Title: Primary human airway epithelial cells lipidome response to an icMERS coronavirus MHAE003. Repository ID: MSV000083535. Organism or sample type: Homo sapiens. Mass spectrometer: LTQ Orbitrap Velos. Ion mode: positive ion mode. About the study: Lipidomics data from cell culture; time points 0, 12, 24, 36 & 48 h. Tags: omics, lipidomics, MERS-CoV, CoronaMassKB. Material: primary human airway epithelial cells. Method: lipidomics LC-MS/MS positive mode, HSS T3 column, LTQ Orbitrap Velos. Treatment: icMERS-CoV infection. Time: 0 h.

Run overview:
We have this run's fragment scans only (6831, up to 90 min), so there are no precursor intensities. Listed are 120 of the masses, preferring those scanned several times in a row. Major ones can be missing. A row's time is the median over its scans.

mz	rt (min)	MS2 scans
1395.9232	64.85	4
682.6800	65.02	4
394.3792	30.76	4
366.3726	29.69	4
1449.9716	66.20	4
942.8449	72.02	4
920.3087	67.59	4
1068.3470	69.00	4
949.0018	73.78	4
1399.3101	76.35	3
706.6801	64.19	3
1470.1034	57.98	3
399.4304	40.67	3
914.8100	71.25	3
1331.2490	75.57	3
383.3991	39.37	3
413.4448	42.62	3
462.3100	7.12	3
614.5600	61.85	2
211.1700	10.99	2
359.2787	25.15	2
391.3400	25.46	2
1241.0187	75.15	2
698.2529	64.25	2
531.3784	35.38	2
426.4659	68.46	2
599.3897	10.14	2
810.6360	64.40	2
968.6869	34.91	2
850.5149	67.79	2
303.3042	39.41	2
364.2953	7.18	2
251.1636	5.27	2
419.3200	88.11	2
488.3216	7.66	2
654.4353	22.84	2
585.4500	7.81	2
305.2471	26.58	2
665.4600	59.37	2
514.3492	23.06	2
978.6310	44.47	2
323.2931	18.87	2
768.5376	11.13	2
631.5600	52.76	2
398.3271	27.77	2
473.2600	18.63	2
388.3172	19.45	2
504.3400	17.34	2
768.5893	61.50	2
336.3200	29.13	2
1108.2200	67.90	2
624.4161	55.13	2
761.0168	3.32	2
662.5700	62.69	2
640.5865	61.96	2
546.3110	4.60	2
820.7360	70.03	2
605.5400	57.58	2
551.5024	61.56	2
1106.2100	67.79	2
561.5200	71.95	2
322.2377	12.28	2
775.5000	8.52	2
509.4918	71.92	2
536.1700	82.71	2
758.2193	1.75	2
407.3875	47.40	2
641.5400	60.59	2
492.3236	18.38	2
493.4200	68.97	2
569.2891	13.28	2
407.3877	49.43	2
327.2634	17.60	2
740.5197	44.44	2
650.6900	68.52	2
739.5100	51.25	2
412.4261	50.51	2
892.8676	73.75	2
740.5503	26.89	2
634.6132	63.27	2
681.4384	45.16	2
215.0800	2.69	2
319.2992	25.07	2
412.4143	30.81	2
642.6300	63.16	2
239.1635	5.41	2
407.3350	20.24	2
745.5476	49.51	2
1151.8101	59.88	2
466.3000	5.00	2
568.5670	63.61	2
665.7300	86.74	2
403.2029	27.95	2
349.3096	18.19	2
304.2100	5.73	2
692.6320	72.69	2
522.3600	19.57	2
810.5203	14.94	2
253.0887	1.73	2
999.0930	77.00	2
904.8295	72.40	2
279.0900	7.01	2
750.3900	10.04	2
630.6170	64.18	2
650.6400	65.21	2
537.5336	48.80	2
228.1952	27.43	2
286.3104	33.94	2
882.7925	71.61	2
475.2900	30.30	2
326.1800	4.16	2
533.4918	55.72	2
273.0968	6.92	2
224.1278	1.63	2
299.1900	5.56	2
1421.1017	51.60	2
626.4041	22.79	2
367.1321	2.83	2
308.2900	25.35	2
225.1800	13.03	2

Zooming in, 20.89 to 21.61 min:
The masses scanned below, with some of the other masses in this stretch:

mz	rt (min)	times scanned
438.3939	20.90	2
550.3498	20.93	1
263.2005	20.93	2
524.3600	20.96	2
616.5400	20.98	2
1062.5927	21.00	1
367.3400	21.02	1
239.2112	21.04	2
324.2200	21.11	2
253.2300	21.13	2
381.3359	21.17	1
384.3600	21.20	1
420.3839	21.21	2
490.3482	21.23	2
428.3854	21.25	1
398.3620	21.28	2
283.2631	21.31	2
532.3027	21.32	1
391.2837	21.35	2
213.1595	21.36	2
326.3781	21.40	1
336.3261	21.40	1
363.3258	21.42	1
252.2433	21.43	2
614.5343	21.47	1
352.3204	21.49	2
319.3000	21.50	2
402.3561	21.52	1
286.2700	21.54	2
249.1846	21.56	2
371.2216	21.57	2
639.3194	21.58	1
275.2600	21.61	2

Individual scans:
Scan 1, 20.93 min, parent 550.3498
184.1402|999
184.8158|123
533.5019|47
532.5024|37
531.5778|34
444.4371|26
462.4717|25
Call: Ion formula probably C27H53NO8P+. A better scan would help confirm this. Much of the strong signal is not assigned to this ion.

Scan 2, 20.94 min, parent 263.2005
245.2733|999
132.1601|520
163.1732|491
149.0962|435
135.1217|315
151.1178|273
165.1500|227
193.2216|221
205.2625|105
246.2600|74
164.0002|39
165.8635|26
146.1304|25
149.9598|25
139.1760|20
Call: The ion is C17H27O2+. A better scan would help confirm this. Much of the strong signal is not assigned to this ion.

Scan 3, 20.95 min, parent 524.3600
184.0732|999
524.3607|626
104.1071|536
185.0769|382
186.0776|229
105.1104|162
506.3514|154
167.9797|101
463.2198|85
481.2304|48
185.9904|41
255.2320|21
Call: Mass differences fit H2O to 506.3514. Ion formula probably C26H53NO7P+. The selected precursor is its M+2 isotope peak. Estimated probability 0.78.

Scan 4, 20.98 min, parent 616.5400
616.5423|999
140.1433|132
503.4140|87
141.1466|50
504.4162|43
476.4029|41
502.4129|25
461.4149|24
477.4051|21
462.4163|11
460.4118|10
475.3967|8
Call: Likely inorganic or metal-containing ion. A better scan would help confirm this. Estimated probability 0.78.

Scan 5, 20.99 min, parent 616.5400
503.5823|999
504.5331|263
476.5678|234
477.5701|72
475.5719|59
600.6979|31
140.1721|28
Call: Likely inorganic or metal-containing ion. Estimated probability 0.80.

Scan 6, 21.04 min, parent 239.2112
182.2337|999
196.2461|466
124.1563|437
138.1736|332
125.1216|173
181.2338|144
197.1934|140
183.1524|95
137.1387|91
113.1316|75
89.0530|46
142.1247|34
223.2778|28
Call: The ion is C14H27N2O+. A better scan would help confirm this. Much of the strong signal is not assigned to this ion.

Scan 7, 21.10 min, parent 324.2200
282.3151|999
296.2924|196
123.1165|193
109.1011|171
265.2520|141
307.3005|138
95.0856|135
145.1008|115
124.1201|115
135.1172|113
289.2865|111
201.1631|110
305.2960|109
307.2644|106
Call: Small ions: 145.1008 C11H13+, 135.1172 C10H15+, 123.1165 C9H15+, 109.1011 C8H13+, 95.0856 C7H11+.

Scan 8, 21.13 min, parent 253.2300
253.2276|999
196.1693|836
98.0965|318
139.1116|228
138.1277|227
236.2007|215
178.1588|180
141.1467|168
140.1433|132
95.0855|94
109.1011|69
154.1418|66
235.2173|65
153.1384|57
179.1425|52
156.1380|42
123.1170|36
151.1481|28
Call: No annotation.

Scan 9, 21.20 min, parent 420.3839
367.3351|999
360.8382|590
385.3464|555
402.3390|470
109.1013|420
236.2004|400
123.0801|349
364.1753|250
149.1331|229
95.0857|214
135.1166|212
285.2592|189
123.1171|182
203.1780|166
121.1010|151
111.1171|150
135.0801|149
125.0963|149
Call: Mass differences fit H2O + NH3 to 385.3464. Ion formula probably C27H50NO2+. Estimated probability 0.73. Likely class: Steroids and steroid derivatives.

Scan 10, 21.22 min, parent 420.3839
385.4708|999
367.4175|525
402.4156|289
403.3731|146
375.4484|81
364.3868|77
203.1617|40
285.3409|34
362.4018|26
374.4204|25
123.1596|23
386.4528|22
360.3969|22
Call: Ion formula probably C27H50NO2+. A better scan would help confirm this. Much of the strong signal is not assigned to this ion.

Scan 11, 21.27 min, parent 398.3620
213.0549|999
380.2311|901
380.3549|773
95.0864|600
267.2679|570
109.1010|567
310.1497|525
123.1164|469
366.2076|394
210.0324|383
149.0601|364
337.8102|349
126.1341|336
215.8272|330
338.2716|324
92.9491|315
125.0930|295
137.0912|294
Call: The ion is C24H48NO3+.

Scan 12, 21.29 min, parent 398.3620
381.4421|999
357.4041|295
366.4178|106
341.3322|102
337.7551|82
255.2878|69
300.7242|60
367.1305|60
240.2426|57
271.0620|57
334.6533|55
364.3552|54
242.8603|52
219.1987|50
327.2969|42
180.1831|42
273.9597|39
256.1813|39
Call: The ion is C24H48NO3+. A better scan would help confirm this.

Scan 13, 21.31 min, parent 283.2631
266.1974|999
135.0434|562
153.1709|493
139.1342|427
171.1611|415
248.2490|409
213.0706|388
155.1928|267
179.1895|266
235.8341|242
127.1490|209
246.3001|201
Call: The ion is C18H35O2+. A better scan would help confirm this. Much of the strong signal is not assigned to this ion.

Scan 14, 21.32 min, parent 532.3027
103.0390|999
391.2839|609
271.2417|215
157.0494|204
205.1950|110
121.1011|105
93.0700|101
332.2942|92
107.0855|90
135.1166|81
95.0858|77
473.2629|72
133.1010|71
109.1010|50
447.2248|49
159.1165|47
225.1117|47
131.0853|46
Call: Mass differences fit C2H8NO4P to 391.2839. Ion formula probably C26H47NO8P+. Estimated probability 0.83. Likely class: Glycerophospholipids.

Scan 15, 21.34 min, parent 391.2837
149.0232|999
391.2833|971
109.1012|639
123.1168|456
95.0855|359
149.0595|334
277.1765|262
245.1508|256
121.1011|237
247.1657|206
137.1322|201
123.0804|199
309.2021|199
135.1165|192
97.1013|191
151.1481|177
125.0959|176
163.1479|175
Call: Ion formula probably C24H39O4+. Estimated probability 0.70.

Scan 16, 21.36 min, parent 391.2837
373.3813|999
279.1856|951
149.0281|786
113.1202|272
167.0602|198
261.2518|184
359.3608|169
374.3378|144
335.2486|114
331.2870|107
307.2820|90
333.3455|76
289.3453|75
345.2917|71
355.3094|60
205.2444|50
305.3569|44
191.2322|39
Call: The ion is C24H39O4+. A better scan would help confirm this. Much of the strong signal is not assigned to this ion.

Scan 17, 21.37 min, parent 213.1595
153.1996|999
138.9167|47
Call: Ion formula probably C11H21N2O2+. Much of the strong signal is not assigned to this ion.

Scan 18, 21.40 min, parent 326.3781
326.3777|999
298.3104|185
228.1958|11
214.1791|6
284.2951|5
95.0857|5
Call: Ion formula probably C22H48N+. A better scan would help confirm this.

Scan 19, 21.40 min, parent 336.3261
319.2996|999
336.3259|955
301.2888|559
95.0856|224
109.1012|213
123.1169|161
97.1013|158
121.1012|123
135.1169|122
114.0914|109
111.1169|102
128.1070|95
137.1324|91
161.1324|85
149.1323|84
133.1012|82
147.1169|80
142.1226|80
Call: Mass differences fit NH3 to 319.2996, H2O + NH3 to 301.2888. A weak lead: FA 22:2 amide, C22H41NO, [M+H]+. Estimated probability 0.81.

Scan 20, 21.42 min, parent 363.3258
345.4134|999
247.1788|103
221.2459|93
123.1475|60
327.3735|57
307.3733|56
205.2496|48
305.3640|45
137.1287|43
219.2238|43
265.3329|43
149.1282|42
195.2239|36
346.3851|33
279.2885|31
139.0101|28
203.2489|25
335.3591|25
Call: Ion formula probably C24H43O2+. A better scan would help confirm this. Much of the strong signal is not assigned to this ion.

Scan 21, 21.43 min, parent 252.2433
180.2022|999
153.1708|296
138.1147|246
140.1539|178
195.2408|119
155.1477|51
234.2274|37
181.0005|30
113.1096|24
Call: The ion is C15H30N3+. A better scan would help confirm this. Much of the strong signal is not assigned to this ion.

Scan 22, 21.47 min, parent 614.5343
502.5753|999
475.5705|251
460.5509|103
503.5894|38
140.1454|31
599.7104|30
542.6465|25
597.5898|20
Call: Likely inorganic or metal-containing ion. A better scan would help confirm this. Estimated probability 0.74.

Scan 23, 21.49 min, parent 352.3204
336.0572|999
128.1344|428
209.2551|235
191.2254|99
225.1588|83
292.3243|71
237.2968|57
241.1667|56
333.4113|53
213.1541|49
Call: The ion is C22H42NO2+. A better scan would help confirm this. Much of the strong signal is not assigned to this ion.

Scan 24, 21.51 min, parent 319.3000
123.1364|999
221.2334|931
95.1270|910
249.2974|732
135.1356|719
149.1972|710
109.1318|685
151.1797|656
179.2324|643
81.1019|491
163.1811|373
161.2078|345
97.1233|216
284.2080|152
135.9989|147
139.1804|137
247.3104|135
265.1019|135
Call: The ion is C22H39O+. A better scan would help confirm this. Much of the strong signal is not assigned to this ion.

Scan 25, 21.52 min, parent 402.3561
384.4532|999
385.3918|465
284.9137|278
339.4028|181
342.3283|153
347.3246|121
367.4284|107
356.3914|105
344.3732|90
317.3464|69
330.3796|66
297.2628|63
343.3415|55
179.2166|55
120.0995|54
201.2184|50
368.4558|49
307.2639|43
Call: Ion formula probably C23H48NO4+. A better scan would help confirm this.

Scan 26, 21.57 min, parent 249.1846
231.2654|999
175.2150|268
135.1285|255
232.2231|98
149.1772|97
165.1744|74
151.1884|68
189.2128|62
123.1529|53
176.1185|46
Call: The ion is C16H25O2+. A better scan would help confirm this. Much of the strong signal is not assigned to this ion.

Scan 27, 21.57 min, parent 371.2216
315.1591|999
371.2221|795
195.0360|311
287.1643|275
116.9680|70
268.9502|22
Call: Mass differences fit C4H8 to 315.1591. Ion formula probably C23H31O4+. Estimated probability 0.57.

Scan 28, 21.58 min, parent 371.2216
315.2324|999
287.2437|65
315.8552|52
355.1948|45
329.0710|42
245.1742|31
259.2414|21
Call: Ranked ion formulas (unconfirmed): C23H31O4+ 0.62.

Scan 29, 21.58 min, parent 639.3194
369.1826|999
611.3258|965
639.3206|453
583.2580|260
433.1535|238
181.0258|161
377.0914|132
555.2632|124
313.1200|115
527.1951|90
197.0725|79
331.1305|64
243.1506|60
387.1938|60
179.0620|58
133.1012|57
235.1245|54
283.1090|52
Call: Mass differences fit CO to 611.3258, C4H8 to 583.2580. Small ions: 133.1012 C10H13+. Ranked ion formulas (unconfirmed): C33H53O8P2+ 0.54. If right, neutral C33H52O8P2, [M+H]+.

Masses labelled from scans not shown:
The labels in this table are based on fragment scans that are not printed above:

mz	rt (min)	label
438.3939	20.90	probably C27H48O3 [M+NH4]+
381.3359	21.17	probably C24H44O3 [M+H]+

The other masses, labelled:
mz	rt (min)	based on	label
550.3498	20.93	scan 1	tentatively C27H53NO8P+ (the spectrum may be mixed)
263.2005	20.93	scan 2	probably C17H27O2+ (the spectrum may be mixed)
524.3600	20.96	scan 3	perhaps an isotope peak of C26H53NO7P+
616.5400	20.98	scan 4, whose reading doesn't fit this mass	not assigned
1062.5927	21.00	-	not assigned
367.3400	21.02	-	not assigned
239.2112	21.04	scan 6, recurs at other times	probably C14H27N2O+ (the spectrum may be mixed) (perhaps background, or a peak's tail)
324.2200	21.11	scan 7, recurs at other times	not assigned (perhaps background, or a peak's tail)
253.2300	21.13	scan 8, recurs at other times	not assigned (perhaps background, or a peak's tail)
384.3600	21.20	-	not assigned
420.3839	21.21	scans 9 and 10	tentatively C27H50NO2+
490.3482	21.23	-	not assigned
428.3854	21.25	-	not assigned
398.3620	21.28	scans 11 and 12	probably C24H48NO3+
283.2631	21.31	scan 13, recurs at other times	probably C18H35O2+ (the spectrum may be mixed) (perhaps background, or a peak's tail)
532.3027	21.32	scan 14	tentatively C26H47NO8P+
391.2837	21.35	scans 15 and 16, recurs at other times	tentatively C24H39O4+ (perhaps background, or a peak's tail)
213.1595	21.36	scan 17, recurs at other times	tentatively C11H21N2O2+ (the spectrum may be mixed) (perhaps background, or a peak's tail)
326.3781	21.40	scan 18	tentatively C22H48N+
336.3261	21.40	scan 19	tentatively FA 22:2 amide, C22H41NO [M+H]+, usually a lab contaminant
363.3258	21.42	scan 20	tentatively C24H43O2+ (the spectrum may be mixed)
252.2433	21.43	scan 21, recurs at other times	probably C15H30N3+ (the spectrum may be mixed) (perhaps background, or a peak's tail)
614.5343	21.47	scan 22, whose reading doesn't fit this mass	not assigned
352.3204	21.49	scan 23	probably C22H42NO2+ (the spectrum may be mixed)
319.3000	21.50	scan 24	probably C22H39O+ (the spectrum may be mixed)
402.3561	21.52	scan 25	tentatively C23H48NO4+
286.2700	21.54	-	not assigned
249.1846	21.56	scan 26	probably C16H25O2+ (the spectrum may be mixed)
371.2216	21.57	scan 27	tentatively C23H31O4+
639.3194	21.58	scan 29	not assigned
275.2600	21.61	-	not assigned